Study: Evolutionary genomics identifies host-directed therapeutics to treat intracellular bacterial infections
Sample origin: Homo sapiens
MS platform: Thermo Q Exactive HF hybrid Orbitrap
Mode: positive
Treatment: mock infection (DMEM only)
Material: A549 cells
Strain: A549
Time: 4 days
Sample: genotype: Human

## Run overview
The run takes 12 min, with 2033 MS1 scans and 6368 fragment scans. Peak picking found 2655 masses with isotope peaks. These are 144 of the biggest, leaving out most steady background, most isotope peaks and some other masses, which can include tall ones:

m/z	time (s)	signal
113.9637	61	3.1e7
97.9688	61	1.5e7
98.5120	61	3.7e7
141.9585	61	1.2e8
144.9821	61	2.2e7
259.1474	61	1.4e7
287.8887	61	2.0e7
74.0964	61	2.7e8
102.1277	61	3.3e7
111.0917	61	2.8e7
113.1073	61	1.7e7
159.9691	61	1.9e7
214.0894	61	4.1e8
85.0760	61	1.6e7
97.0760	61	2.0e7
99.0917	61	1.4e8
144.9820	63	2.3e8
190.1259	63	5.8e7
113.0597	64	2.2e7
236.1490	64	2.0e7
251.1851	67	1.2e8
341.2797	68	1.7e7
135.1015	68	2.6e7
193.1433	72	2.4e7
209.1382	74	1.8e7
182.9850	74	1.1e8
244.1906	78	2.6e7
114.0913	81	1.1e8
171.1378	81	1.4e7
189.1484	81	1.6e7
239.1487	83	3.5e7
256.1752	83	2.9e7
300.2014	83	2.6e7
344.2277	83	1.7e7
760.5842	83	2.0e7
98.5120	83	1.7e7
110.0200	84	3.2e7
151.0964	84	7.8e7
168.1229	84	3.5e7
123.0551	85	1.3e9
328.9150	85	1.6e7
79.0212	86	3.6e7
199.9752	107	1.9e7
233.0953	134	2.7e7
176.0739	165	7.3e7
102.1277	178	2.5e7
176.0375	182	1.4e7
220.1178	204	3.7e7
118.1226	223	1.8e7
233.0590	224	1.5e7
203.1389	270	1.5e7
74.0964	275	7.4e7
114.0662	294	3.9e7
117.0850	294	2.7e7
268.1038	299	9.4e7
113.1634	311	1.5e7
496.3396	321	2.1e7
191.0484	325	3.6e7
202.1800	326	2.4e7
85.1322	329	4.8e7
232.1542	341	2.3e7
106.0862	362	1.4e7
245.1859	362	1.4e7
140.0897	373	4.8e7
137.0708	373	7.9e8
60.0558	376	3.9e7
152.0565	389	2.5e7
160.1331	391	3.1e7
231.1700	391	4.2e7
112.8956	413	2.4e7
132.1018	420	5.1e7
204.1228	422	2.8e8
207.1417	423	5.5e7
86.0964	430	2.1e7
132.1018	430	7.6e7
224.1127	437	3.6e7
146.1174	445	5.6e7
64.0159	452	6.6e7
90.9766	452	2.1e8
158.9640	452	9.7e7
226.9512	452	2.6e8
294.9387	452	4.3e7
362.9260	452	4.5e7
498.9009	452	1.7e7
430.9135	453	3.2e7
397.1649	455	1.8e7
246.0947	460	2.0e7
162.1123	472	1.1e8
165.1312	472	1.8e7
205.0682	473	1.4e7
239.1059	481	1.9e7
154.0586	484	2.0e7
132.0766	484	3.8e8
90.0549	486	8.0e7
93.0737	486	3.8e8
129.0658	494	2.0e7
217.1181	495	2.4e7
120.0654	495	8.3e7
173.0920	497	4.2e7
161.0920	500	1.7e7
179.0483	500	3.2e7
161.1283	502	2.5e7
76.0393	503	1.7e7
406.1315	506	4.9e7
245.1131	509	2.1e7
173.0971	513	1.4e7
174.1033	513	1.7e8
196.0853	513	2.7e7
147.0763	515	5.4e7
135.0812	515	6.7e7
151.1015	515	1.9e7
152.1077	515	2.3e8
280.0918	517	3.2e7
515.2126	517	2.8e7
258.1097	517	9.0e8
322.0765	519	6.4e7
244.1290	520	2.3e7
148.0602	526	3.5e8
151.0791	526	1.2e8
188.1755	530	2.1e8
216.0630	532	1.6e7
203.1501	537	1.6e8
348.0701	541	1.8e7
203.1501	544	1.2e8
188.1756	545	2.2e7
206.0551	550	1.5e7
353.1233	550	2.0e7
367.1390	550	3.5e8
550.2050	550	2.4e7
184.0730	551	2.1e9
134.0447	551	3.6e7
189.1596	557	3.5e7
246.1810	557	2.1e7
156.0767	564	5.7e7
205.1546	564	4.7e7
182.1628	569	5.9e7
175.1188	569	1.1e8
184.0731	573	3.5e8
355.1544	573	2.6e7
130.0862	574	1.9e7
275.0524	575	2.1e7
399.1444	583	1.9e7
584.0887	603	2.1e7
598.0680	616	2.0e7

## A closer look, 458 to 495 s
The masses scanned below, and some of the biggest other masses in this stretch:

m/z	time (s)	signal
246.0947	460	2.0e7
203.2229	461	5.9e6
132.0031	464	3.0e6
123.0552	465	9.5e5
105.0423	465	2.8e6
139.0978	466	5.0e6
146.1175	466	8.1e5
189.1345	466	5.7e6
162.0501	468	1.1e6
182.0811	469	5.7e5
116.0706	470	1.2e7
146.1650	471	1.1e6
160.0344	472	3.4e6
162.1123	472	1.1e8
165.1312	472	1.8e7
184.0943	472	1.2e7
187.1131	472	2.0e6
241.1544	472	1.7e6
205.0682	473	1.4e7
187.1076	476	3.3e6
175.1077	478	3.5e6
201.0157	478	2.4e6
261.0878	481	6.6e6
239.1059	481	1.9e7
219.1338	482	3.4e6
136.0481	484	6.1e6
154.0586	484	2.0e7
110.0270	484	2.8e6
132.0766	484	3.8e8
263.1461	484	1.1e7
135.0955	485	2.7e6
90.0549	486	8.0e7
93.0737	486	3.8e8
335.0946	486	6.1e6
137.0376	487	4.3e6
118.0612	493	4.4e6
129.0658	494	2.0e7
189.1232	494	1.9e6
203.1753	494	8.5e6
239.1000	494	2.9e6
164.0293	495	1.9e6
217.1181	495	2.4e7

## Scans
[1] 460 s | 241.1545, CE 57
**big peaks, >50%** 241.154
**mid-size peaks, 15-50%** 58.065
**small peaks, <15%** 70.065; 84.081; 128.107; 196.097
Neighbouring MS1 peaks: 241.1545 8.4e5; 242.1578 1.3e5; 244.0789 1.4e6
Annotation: The ion is C12H21N2O3+. Class: Carboxylic acids and derivatives.
Assigned peaks:
  58.065 C3H8N+
  70.065 C4H8N+
  84.081 C5H10N+
  128.107 C7H14NO+
  196.097 C10H14NO3+ (loss of C2H7N)
  241.154 precursor

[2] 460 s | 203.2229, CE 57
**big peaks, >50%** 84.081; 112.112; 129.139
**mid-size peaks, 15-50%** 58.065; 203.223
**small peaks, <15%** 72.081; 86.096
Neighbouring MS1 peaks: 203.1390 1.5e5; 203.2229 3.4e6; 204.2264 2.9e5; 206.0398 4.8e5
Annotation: Spermine, C10H26N4, [M+H]+, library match (level 2). SMILES NCCCNCCCCNCCCN.
Assigned peaks:
  58.065 C3H8N+
  72.081 C4H10N+
  84.081 C5H10N+
  129.139 C7H17N2+ (*CCCCNCCCN)
  203.223 precursor

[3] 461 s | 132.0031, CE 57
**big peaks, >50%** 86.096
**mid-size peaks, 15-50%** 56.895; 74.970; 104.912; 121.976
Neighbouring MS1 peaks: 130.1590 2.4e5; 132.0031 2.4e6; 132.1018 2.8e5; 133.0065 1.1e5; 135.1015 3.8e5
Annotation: Likely inorganic or metal-containing ion.

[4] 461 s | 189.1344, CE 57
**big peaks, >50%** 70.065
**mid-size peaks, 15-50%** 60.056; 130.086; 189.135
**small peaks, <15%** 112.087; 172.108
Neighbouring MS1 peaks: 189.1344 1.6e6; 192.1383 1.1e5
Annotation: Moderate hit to Arginine methyl ester, COC(=O)C(N)CCCN=C(N)N; C7H16N4O2 as [M+H]+. The formula is firmer than the structure.
Assigned peaks:
  70.065 C4H8N+
  112.087 C5H10N3+ (loss of C2H7NO2)
  130.086 C6H12NO2+ (loss of CH5N3)
  172.108 C7H14N3O2+ (loss of NH3)
  189.135 precursor

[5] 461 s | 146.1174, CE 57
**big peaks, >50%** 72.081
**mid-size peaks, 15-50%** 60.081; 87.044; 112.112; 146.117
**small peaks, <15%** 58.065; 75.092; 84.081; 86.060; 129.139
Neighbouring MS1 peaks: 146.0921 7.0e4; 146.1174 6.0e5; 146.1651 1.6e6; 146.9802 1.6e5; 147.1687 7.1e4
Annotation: The ion is C7H16NO2+.
Assigned peaks:
  60.081 C3H10N+ (loss of C4H6O2)
  72.081 C4H10N+ (loss of C3H6O2)
  84.081 C5H10N+ (loss of C2H6O2)
  86.060 C4H8NO+ (loss of C3H8O)
  87.044 C4H7O2+ (loss of C3H9N)
  146.117 precursor

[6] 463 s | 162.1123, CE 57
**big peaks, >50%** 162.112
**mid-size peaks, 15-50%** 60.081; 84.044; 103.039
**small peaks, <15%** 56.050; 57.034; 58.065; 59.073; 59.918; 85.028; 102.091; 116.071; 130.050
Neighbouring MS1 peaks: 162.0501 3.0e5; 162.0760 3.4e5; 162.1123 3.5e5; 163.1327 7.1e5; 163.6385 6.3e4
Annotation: The ion is C7H16NO3+. Class: Organonitrogen compounds.
Assigned peaks:
  56.050 C3H6N+
  57.034 C3H5O+
  58.065 C3H8N+
  60.081 C3H10N+
  84.044 C4H6NO+
  85.028 C4H5O2+
  102.091 C5H12NO+ (loss of C2H4O2)
  103.039 C4H7O3+ (loss of C3H9N)
  116.071 C5H10NO2+ (loss of C2H6O)
  162.112 precursor

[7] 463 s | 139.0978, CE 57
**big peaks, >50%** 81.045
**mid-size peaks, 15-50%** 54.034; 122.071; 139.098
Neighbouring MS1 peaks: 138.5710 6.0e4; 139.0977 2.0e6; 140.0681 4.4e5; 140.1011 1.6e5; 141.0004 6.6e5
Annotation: The ion is C6H11N4+. Class: Diazines.
Assigned peaks:
  54.034 C3H4N+ (loss of C3H7N3)
  81.045 C4H5N2+ (loss of C2H6N2)
  122.071 C6H8N3+ (loss of NH3)
  139.098 precursor

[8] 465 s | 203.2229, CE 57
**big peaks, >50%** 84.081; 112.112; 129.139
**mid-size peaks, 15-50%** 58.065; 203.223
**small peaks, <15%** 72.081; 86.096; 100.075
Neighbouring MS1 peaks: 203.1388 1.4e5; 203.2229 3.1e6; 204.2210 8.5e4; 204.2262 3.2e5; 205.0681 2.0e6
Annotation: Spermine, C10H26N4, [M+H]+, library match (level 2). SMILES NCCCNCCCCNCCCN. Compound class: Organonitrogen compounds.
Assigned peaks:
  58.065 C3H8N+
  72.081 C4H10N+
  84.081 C5H10N+
  129.139 C7H17N2+ (*CCCCNCCCN)
  203.223 precursor

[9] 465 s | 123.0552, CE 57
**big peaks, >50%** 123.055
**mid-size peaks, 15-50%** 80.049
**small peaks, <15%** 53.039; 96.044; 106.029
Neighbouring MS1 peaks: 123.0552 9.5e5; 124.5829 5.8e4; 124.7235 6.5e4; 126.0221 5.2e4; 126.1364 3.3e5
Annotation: Likely Nicotinamide, NC(=O)c1cccnc1 (C6H6N2O, [M+H]+). Class: Pyridines and derivatives.
Chance of each structure for C6H6N2O [M+H]+:
  Nicotinamide, NC(=O)c1cccnc1, p=0.88
  not listed, p=0.12
Assigned peaks:
  53.039 C4H5+ (loss of C2H2N2O)
  80.049 C5H6N+ (loss of HNCO)
  96.044 C5H6NO+ (loss of HCN)
  106.029 C6H4NO+ (loss of NH3)
  123.055 precursor

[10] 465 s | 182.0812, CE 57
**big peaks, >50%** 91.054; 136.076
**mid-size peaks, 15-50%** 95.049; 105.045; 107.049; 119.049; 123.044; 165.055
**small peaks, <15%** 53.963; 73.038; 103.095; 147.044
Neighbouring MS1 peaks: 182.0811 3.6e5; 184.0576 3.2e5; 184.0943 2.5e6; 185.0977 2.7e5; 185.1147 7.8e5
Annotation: [M+H]+, C9H11NO3, c1(CC(N)C(=O)O)ccc(O)cc1, Tyrosine [level 2].
Assigned peaks:
  91.054 C7H7+ (loss of C2H5NO3)
  95.049 C6H7O+ (loss of C3H5NO2)
  107.049 C7H7O+ (loss of C2H5NO2)
  119.049 C8H7O+ (loss of CH5NO2)
  123.044 C7H7O2+ (loss of C2H5NO)
  136.076 C8H10NO+ (loss of CH2O2)
  147.044 C9H7O2+ (loss of H2O + NH3)
  165.055 C9H9O3+ (loss of NH3)

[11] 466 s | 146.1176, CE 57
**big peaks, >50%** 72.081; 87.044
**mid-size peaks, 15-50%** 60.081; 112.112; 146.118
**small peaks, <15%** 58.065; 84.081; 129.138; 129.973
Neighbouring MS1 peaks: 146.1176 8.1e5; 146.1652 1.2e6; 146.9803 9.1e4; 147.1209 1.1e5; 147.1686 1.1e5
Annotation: The ion is C7H16NO2+.
Assigned peaks:
  58.065 C3H8N+ (loss of C4H8O2)
  60.081 C3H10N+ (loss of C4H6O2)
  72.081 C4H10N+ (loss of C3H6O2)
  84.081 C5H10N+ (loss of C2H6O2)
  87.044 C4H7O2+ (loss of C3H9N)
  146.118 precursor

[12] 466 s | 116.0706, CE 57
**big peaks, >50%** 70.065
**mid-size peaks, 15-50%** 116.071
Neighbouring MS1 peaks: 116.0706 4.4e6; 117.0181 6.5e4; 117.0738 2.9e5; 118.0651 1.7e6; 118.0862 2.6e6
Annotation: Likely formula C5H9NO2 ([M+H]+, ion C5H10NO2+). Class: Carboxylic acids and derivatives. This scan alone may not settle the call.
Chance of each structure for C5H9NO2 [M+H]+:
  Proline, O=C(O)C1CCCN1, p=0.31
  not listed, p=0.69
Assigned peaks:
  70.065 C4H8N+ (loss of CH2O2)
  116.071 precursor

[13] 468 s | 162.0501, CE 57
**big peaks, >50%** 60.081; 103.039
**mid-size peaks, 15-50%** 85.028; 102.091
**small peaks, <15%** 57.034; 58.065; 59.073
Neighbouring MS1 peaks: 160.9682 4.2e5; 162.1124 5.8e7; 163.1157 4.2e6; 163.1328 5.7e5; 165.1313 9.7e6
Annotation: Unknown. The spectrum may be mixed.

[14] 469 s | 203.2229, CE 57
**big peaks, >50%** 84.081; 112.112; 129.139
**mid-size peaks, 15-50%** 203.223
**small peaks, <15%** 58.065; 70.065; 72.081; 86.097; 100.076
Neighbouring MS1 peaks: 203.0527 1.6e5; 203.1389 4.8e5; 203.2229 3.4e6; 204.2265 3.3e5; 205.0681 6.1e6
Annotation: Putatively Spermine (C10H26N4, [M+H]+): C(N)CCNCCCCNCCCN. Class: Organic nitrogen compounds > Organonitrogen compounds.
Assigned peaks:
  58.065 C3H8N+
  70.065 C4H8N+
  72.081 C4H10N+
  84.081 C5H10N+
  129.139 C7H17N2+ (*CCCCNCCCN)
  203.223 precursor

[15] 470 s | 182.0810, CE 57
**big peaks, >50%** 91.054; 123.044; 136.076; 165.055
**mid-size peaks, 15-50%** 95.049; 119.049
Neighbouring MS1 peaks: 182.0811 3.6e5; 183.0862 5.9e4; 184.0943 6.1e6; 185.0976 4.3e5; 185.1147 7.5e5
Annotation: Putatively Tyrosine (C9H11NO3, [M+H]+): NC(Cc1ccc(O)cc1)C(=O)O.
Assigned peaks:
  91.054 C7H7+ (loss of C2H5NO3)
  95.049 C6H7O+ (loss of C3H5NO2)
  119.049 C8H7O+ (loss of CH5NO2)
  123.044 C7H7O2+ (loss of C2H5NO)
  136.076 C8H10NO+ (loss of CH2O2)
  165.055 C9H9O3+ (loss of NH3)

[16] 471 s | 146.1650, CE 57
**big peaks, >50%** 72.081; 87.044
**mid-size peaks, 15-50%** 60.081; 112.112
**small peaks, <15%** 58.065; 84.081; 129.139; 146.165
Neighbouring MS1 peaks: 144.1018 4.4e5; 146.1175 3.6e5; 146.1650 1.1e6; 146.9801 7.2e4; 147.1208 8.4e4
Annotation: Likely spermidine, NCCCCNCCCN (C7H19N3, [M+H]+). Class: Organonitrogen compounds.
Chance of each structure for C7H19N3 [M+H]+:
  spermidine, NCCCCNCCCN, p=0.89
  not listed, p=0.11
Assigned peaks:
  58.065 C3H8N+ (loss of C4H12N2)
  60.081 C3H10N+ (loss of C4H10N2)
  72.081 C4H10N+ (*CCCCN)
  129.139 C7H17N2+ (loss of NH3)
  146.165 precursor

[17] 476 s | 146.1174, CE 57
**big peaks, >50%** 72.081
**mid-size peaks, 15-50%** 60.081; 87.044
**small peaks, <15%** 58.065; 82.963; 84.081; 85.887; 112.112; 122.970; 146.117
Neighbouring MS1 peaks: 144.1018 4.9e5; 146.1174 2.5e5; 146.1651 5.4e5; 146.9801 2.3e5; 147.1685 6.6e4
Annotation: The ion is C7H16NO2+.
Assigned peaks:
  58.065 C3H8N+ (loss of C4H8O2)
  60.081 C3H10N+ (loss of C4H6O2)
  72.081 C4H10N+ (loss of C3H6O2)
  84.081 C5H10N+ (loss of C2H6O2)
  87.044 C4H7O2+ (loss of C3H9N)
  146.117 precursor

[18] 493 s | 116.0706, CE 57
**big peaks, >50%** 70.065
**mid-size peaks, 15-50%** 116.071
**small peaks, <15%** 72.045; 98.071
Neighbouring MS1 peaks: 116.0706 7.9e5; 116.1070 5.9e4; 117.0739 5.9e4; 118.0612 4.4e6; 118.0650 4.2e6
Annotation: The ion is C5H10NO2+. May be an in-source fragment.
Assigned peaks:
  70.065 C4H8N+ (loss of CH2O2)
  72.045 C3H6NO+ (loss of C2H4O)
  116.071 precursor

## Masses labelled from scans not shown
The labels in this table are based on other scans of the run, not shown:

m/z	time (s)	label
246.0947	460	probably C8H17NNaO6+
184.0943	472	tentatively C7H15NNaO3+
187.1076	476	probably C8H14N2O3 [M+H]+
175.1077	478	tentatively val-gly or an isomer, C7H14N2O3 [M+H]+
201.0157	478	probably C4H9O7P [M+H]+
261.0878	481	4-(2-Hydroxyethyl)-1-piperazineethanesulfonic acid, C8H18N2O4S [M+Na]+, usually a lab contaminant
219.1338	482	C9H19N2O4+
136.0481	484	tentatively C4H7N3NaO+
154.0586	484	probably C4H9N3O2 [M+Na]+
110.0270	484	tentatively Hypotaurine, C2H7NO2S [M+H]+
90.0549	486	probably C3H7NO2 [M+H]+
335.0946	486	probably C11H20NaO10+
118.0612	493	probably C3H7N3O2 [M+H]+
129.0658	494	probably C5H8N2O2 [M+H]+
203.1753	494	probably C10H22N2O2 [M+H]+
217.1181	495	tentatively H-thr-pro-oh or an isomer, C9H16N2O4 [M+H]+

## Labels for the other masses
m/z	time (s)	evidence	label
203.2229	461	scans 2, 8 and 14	putatively Spermine, C10H26N4 [M+H]+
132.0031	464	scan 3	probably an inorganic or metal-containing ion
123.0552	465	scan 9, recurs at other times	likely Nicotinamide, C6H6N2O [M+H]+ (perhaps background, or a peak's tail)
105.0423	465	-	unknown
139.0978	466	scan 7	C6H11N4+
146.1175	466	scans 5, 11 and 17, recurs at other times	C7H16NO2+ (perhaps background, or a peak's tail)
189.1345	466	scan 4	tentatively Arginine methyl ester or an isomer, C7H16N4O2 [M+H]+
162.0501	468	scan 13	unknown
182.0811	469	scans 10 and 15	putatively Tyrosine, C9H11NO3 [M+H]+
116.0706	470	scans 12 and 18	probably C5H9NO2 [M+H]+
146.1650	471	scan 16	likely spermidine, C7H19N3 [M+H]+
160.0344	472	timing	probably [M+2Na-H]+ of the molecule that gives 116.0706 (C5H9NO2)
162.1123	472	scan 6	C7H16NO3+
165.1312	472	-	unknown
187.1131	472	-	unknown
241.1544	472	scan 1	C12H21N2O3+
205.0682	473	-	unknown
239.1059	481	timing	probably [M+H]+ of the molecule that gives 261.0878 (C8H18N2O4S), usually a lab contaminant
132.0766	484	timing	probably [M+H]+ of the molecule that gives 154.0586 (C4H9N3O2)
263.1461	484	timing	probably [2M+H]+ of the molecule that gives 154.0586 (C4H9N3O2)
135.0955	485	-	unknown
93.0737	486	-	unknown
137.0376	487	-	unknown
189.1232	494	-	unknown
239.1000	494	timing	probably [M+Na]+ of the molecule that gives 217.1181 (tentatively H-thr-pro-oh or an isomer)
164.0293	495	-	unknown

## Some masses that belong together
- At 470 s, 2 masses probably come from one molecule, C5H9NO2: 116.0706 [M+H]+ and 160.0344 [M+2Na-H]+.
- At 481 s, 2 masses probably come from one molecule, 4-(2-Hydroxyethyl)-1-piperazineethanesulfonic acid (C8H18N2O4S), usually a lab contaminant: 261.0878 [M+Na]+ and 239.1059 [M+H]+.
- At 484 s, 3 masses probably come from one molecule, C4H9N3O2: 154.0586 [M+Na]+, 132.0766 [M+H]+ and 263.1461 [2M+H]+.
- At 495 s, 2 masses probably come from one molecule, tentatively H-thr-pro-oh or an isomer (C9H16N2O4): 217.1181 [M+H]+ and 239.1000 [M+Na]+.